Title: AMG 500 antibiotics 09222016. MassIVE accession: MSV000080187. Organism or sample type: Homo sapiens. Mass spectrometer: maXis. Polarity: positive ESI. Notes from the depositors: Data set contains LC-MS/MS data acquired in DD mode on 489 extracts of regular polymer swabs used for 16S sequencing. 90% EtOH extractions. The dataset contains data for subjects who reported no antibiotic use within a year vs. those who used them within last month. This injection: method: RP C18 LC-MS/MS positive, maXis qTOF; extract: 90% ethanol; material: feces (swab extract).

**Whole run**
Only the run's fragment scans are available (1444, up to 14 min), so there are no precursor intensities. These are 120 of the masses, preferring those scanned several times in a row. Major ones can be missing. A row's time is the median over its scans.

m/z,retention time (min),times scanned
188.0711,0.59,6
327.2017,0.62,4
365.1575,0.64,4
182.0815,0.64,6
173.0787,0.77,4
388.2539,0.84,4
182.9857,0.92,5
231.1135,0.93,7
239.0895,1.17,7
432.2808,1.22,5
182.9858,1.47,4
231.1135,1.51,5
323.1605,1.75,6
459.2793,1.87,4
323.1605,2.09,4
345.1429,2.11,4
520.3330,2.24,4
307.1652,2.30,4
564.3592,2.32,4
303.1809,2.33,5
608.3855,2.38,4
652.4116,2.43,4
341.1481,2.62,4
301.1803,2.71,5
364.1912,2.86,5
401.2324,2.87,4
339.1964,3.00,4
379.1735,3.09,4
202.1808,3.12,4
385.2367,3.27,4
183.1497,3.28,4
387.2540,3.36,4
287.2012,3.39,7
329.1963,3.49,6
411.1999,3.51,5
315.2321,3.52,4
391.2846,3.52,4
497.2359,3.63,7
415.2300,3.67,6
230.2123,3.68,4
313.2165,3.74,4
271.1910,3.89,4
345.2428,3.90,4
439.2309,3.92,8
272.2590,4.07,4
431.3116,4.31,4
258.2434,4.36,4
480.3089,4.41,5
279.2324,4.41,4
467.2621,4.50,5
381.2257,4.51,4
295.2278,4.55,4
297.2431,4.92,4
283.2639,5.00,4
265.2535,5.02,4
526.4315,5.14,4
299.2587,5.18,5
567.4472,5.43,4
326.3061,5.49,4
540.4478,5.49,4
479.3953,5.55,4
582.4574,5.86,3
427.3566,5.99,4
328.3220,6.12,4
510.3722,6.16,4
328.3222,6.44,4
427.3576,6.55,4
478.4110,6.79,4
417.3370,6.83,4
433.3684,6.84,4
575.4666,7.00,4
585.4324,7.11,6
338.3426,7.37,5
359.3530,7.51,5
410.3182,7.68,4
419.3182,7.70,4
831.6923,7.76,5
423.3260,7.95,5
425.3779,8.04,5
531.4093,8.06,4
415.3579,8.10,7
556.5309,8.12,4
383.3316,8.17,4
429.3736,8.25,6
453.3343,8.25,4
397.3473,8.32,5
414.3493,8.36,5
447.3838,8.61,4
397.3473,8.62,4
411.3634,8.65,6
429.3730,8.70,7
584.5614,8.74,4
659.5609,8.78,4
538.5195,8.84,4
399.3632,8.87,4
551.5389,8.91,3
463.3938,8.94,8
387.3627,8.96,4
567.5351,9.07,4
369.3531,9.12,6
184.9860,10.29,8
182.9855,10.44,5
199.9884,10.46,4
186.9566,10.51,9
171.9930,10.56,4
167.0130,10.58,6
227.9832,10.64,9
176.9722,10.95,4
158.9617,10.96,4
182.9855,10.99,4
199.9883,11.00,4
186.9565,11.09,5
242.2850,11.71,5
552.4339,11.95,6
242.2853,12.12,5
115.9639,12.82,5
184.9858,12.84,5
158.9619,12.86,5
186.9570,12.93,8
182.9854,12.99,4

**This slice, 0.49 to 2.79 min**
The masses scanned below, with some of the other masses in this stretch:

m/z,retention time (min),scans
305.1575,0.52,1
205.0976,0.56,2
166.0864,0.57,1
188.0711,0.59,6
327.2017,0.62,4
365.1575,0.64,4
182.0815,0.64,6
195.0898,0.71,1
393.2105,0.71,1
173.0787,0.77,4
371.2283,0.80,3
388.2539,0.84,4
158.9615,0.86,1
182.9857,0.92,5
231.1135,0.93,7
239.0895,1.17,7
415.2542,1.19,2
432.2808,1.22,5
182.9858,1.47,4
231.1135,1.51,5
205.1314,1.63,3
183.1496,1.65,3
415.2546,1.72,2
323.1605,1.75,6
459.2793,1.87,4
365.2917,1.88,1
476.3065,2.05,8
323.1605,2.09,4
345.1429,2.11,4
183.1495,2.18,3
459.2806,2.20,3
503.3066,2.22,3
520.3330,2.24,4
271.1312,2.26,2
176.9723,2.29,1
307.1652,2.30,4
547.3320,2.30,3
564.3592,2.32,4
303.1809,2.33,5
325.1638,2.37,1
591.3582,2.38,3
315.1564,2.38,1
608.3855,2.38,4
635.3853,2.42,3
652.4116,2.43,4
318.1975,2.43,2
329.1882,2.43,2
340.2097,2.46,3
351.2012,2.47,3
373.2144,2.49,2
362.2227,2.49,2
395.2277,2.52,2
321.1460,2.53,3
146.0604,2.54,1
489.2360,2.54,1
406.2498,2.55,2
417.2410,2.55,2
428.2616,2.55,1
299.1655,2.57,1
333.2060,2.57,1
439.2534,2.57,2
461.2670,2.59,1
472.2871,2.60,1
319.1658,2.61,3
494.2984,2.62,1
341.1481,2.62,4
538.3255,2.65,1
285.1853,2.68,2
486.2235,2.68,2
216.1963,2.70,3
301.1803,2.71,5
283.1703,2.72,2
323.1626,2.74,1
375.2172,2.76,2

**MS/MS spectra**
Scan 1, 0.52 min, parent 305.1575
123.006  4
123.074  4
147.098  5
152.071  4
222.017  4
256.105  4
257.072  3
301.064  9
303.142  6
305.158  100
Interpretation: Ion formula C12H26NaO7+; adduct and structure open. This ion alone may not settle the call.

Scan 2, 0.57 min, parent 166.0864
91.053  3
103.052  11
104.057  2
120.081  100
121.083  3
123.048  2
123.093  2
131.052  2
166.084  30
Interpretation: [M+H]+ of C9H11NO2, probably Phenylalanine, NC(Cc1ccccc1)C(=O)O. Likely class: Carboxylic acids and derivatives. This scan alone may not settle the call.
Peak formulas, by exact mass:
120.081 C8H10N+ phenylalanine immonium
166.084 precursor
Ranked candidates for C9H11NO2 [M+H]+:
Phenylalanine, NC(Cc1ccccc1)C(=O)O, p=85%
other, p=15%

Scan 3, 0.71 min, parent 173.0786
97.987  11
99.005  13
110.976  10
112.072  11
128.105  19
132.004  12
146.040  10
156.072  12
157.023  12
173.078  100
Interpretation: Tentative composition C6H14NaO4+. The call may need more than this one scan.

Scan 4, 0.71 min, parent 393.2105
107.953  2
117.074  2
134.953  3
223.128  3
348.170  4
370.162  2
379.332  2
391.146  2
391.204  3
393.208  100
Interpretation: Tentative composition C16H34NaO9+. This ion alone may not settle the call.

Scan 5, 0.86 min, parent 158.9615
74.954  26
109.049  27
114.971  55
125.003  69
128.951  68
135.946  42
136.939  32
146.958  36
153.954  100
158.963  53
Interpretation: Mass differences fit CH2O to 128.951, CO2 to 114.971.

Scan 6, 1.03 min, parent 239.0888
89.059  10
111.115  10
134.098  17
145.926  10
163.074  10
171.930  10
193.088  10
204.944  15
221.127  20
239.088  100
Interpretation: Tentative composition C10H16NaO5+. This ion alone may not settle the call.

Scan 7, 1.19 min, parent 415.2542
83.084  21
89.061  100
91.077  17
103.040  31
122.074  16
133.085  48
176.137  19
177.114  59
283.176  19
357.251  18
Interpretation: Tentatively Nonaethylene glycol, OCCOCCOCCOCCOCCOCCOCCOCCOCCO (C18H38O10, [M+H]+). Much of the strong signal is not assigned to this ion.

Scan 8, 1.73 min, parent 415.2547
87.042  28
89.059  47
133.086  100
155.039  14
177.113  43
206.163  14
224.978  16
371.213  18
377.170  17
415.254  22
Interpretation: [M+H]+ of C18H38O10, probably Nonaethylene glycol, OCCOCCOCCOCCOCCOCCOCCOCCOCCO. Much of the strong signal is not assigned to this ion.

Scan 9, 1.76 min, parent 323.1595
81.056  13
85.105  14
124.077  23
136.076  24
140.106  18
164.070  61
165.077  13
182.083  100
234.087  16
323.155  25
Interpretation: Tentative composition C16H23N2O5+. This scan alone may not settle the call.

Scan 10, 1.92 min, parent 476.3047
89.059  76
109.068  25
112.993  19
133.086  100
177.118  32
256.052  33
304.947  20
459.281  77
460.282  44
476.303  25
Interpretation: [M+NH4]+ of C20H42O11, probably decaethylene glycol, OCCOCCOCCOCCOCCOCCOCCOCCOCCOCCO. Much of the strong signal is not assigned to this ion.

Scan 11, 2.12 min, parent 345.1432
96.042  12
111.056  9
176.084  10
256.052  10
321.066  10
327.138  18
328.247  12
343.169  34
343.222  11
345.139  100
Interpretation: By mass alone: 111.056 C5H7N2O+.

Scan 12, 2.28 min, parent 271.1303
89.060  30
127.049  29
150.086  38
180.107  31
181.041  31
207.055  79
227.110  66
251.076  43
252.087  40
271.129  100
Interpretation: By mass alone: 89.060 C4H9O2+. Possible markers: 89.060 (polyethylene glycol unit).

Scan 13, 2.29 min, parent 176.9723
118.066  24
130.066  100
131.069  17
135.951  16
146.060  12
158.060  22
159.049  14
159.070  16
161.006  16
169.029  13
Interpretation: No annotation.

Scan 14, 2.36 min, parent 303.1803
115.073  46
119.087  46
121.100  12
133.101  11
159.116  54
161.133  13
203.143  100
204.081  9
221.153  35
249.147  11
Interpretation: Ion C15H27O6+, likely [M+H]+ of C15H26O6; structure open.
Peak formulas, by exact mass:
121.100 C9H13+ (loss of C6H14O6)
133.101 C10H13+
159.116 C12H15+
161.133 C12H17+
203.143 C14H19O+
221.153 C14H21O2+

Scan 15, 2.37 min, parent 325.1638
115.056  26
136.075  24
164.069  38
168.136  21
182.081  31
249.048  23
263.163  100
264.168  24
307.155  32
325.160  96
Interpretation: Appears at about the same time as scan 14, and the two masses fit one molecule, C15H26O6, as [M+H]+ there and [M+Na]+ here. So this ion is probably C15H26NaO6+.

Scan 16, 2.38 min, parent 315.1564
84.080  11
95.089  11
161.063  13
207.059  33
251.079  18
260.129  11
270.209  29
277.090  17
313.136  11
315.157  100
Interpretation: By mass alone: 84.080 C5H10N+. Possible markers: 84.080 (lysine or pipecolate immonium).

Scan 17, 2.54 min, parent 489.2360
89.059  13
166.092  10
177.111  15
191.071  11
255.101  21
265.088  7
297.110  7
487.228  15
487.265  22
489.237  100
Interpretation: By mass alone: 89.059 C4H9O2+. Possible markers: 89.059 (polyethylene glycol unit).

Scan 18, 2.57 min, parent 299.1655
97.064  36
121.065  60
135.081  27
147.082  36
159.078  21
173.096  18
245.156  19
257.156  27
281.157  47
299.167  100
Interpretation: By mass alone: 135.081 C9H11O+, 121.065 C8H9O+.

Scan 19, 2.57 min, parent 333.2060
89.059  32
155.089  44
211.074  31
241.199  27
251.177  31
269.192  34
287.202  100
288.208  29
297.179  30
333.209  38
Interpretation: Ion C20H29O4+, likely [M+H]+ of C20H28O4; structure open. Much of the strong signal is not assigned to this ion.

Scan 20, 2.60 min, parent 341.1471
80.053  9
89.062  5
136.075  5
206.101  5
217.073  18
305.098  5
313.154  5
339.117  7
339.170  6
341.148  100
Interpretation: Ion formula C17H22N2NaO4+; adduct and structure open. This ion alone may not settle the call.

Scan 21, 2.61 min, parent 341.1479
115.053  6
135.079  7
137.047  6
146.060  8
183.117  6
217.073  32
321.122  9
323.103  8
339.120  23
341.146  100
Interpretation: Ion C17H22N2NaO4+, likely [M+Na]+ of C17H22N2O4; structure open. This ion alone may not settle the call.
Peak formulas, by exact mass:
115.053 C9H7+
135.079 C7H12NaO+
137.047 C7H7NO2+•
146.060 C9H8NO+ (loss of C8H14NNaO3)
183.117 C14H15+ (loss of C3H7N2NaO4)
217.073 C12H11NO3+•
341.146 precursor

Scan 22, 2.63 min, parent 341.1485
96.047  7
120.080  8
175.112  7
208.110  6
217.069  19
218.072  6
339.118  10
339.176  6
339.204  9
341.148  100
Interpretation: Tentative composition C17H22N2NaO4+. This ion alone may not settle the call.

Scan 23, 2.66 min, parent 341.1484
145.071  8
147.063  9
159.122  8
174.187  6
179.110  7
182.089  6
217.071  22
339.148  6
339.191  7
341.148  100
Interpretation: Ion formula C17H22N2NaO4+; adduct and structure open. This ion alone may not settle the call.

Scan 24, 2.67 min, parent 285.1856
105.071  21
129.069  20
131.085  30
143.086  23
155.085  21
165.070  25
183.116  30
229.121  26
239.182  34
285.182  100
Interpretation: By mass alone: 155.085 C12H11+, 143.086 C11H11+, 131.085 C10H11+.

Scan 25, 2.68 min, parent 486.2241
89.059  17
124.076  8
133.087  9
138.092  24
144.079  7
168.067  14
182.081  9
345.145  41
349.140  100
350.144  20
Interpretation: By mass alone: 138.092 C8H12NO+, 133.087 C6H13O3+, 124.076 C7H10NO+, 89.059 C4H9O2+. Possible markers: 89.059 (polyethylene glycol unit).

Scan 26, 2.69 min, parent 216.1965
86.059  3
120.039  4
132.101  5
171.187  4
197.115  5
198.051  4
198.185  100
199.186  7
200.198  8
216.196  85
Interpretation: Ion formula C12H26NO2+; adduct and structure open. This scan alone may not settle the call.
Peak formulas, by exact mass:
132.101 C6H14NO2+ (loss of C6H12)
198.185 C12H24NO+ (loss of H2O)
216.196 precursor

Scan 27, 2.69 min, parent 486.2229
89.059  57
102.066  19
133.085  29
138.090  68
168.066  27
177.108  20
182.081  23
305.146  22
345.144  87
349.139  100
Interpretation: By mass alone: 168.066 C8H10NO3+, 89.059 C4H9O2+. Possible markers: 89.059 (polyethylene glycol unit).

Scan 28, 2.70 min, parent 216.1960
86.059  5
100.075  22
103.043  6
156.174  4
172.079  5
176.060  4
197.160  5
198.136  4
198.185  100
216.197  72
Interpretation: Mass differences fit H2O to 198.185. Candidate ion formulas, none certain: C12H26NO2+ 0.93. If right, neutral C12H25NO2, [M+H]+. Assuming C12H26NO2+: fragment formulas: 198.185 C12H24NO+, 100.075 C5H10NO+, 86.059 C4H8NO+.

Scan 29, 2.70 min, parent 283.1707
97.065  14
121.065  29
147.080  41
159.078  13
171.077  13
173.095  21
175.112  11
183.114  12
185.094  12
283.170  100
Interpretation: Tentative composition C19H23O2+.

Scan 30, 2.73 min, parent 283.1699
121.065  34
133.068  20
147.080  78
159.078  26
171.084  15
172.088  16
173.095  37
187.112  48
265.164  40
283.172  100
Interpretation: No confident match or formula.

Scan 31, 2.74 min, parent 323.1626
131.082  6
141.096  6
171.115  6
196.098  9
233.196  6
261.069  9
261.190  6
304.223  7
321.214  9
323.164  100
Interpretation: Ion formula C19H24NaO3+; adduct and structure open. This ion alone may not settle the call.

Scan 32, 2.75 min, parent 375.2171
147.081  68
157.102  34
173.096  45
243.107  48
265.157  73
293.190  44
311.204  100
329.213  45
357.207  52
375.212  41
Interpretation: Ion C22H31O5+, likely [M+H]+ of C22H30O5; structure open.

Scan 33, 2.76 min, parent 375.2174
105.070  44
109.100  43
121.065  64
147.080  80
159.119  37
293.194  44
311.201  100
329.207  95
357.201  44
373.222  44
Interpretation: Ion C22H31O5+, likely [M+H]+ of C22H30O5; structure open.

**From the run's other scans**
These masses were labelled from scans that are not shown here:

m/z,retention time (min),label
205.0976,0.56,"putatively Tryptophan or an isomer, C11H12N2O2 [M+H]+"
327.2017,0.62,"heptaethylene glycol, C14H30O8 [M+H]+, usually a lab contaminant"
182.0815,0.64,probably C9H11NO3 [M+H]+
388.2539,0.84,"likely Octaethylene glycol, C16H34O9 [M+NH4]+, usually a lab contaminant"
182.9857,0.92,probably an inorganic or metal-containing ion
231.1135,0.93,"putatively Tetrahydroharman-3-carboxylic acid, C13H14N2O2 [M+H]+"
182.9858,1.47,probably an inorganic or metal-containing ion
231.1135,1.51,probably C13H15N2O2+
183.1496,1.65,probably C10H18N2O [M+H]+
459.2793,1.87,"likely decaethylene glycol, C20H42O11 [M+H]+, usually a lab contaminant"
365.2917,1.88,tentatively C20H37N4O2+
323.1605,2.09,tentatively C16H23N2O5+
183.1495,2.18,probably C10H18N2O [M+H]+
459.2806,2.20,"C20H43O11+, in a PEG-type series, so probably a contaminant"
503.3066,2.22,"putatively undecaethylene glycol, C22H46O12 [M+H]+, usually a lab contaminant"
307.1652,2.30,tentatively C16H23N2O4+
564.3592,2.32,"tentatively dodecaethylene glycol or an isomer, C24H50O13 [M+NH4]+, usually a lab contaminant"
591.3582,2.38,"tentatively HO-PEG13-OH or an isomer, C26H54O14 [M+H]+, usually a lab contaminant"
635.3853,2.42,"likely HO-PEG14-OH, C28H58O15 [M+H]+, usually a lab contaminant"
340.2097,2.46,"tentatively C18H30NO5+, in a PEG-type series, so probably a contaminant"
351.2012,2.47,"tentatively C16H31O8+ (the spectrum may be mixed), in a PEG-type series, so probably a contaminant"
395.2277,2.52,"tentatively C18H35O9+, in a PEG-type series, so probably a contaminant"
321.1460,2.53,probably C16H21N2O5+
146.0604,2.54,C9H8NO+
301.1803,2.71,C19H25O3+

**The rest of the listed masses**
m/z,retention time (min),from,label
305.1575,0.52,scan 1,probably C12H26NaO7+
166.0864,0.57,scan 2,"likely Phenylalanine, C9H11NO2 [M+H]+"
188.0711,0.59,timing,probably [M+H-NH3]+ of the molecule that gives 205.0976 (putatively Tryptophan or an isomer)
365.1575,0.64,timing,"probably [M+K]+ of the molecule that gives 327.2017 (heptaethylene glycol), usually a lab contaminant"
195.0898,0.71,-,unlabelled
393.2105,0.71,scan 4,tentatively C16H34NaO9+
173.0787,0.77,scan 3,tentatively C6H14NaO4+
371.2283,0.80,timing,"probably [M+H]+ of the molecule that gives 388.2539 (likely Octaethylene glycol), usually a lab contaminant"
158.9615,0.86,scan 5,unlabelled
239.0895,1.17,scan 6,tentatively C10H16NaO5+
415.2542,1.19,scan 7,"tentatively Nonaethylene glycol, C18H38O10 [M+H]+ (the spectrum may be mixed), usually a lab contaminant"
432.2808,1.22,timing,"probably [M+NH4]+ of the molecule that gives 415.2542 (tentatively Nonaethylene glycol), usually a lab contaminant"
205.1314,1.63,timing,probably [M+Na]+ of the molecule that gives 183.1496 (C10H18N2O)
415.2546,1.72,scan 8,"likely Nonaethylene glycol, C18H38O10 [M+H]+ (the spectrum may be mixed), usually a lab contaminant"
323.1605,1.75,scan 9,tentatively C16H23N2O5+
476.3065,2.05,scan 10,"likely decaethylene glycol, C20H42O11 [M+NH4]+ (the spectrum may be mixed), usually a lab contaminant"
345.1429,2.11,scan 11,unlabelled
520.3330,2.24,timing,"probably [M+NH4]+ of the molecule that gives 503.3066 (putatively undecaethylene glycol), usually a lab contaminant"
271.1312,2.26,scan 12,unlabelled
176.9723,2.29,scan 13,unlabelled
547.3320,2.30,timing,"probably [M+H]+ of the molecule that gives 564.3592 (tentatively dodecaethylene glycol or an isomer), usually a lab contaminant"
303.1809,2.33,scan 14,probably C15H26O6 [M+H]+
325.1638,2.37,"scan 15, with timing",probably [M+Na]+ of the molecule that gives 303.1809 (C15H26O6)
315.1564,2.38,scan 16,unlabelled
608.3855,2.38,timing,"probably [M+NH4]+ of the molecule that gives 591.3582 (tentatively HO-PEG13-OH or an isomer), usually a lab contaminant"
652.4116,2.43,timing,"probably [M+NH4]+ of the molecule that gives 635.3853 (likely HO-PEG14-OH), usually a lab contaminant"
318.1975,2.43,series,"probably an ethoxylated polymer, one of a series 44.026 Da apart in neutral mass"
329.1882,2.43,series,"probably an ethoxylated polymer, one of a series 44.026 Da apart in neutral mass"
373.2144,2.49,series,"probably an ethoxylated polymer, one of a series 44.026 Da apart in neutral mass"
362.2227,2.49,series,"probably an ethoxylated polymer, one of a series 44.026 Da apart in neutral mass"
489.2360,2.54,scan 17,unlabelled
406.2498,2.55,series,"probably an ethoxylated polymer, one of a series 44.026 Da apart in neutral mass"
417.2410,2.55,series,"probably an ethoxylated polymer, one of a series 44.026 Da apart in neutral mass"
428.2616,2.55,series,"probably an ethoxylated polymer, one of a series 44.026 Da apart in neutral mass"
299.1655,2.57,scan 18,unlabelled
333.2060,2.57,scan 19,probably C20H28O4 [M+H]+ (the spectrum may be mixed)
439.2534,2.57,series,"probably an ethoxylated polymer, one of a series 44.026 Da apart in neutral mass"
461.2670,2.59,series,"probably an ethoxylated polymer, one of a series 44.026 Da apart in neutral mass"
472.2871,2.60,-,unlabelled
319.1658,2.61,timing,probably [M+H]+ of the molecule that gives 341.1481 (C17H22N2O4)
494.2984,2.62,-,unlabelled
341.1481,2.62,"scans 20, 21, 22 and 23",probably C17H22N2O4 [M+Na]+
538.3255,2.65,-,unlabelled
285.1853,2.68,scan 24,unlabelled
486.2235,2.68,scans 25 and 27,unlabelled
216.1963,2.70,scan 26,probably C12H26NO2+
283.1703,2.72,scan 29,tentatively C19H23O2+
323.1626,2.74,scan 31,probably C19H24NaO3+
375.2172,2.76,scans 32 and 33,probably C22H30O5 [M+H]+

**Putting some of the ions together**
- At 0.56 min, 2 masses probably come from one molecule, putatively Tryptophan or an isomer (C11H12N2O2): 205.0976 [M+H]+ and 188.0711 [M+H-NH3]+.
- At 0.62 min, 2 masses probably come from one molecule, heptaethylene glycol (C14H30O8), usually a lab contaminant: 327.2017 [M+H]+ and 365.1575 [M+K]+.
- At 0.84 min, 2 masses probably come from one molecule, likely Octaethylene glycol (C16H34O9), usually a lab contaminant: 388.2539 [M+NH4]+ and 371.2283 [M+H]+.
- At 1.19 min, 2 masses probably come from one molecule, tentatively Nonaethylene glycol (C18H38O10), usually a lab contaminant: 415.2542 [M+H]+ and 432.2808 [M+NH4]+.
- At 1.65 min, 2 masses probably come from one molecule, C10H18N2O: 183.1496 [M+H]+ and 205.1314 [M+Na]+.
- At 2.22 min, 2 masses probably come from one molecule, putatively undecaethylene glycol (C22H46O12), usually a lab contaminant: 503.3066 [M+H]+ and 520.3330 [M+NH4]+.
- At 2.32 min, 2 masses probably come from one molecule, tentatively dodecaethylene glycol or an isomer (C24H50O13), usually a lab contaminant: 564.3592 [M+NH4]+ and 547.3320 [M+H]+.
- At 2.33 min, 2 masses probably come from one molecule, C15H26O6: 303.1809 [M+H]+ and 325.1638 [M+Na]+.
- At 2.38 min, 2 masses probably come from one molecule, tentatively HO-PEG13-OH or an isomer (C26H54O14), usually a lab contaminant: 591.3582 [M+H]+ and 608.3855 [M+NH4]+.
- At 2.42 min, 2 masses probably come from one molecule, likely HO-PEG14-OH (C28H58O15), usually a lab contaminant: 635.3853 [M+H]+ and 652.4116 [M+NH4]+.
- At 2.62 min, 2 masses probably come from one molecule, C17H22N2O4: 341.1481 [M+Na]+ and 319.1658 [M+H]+.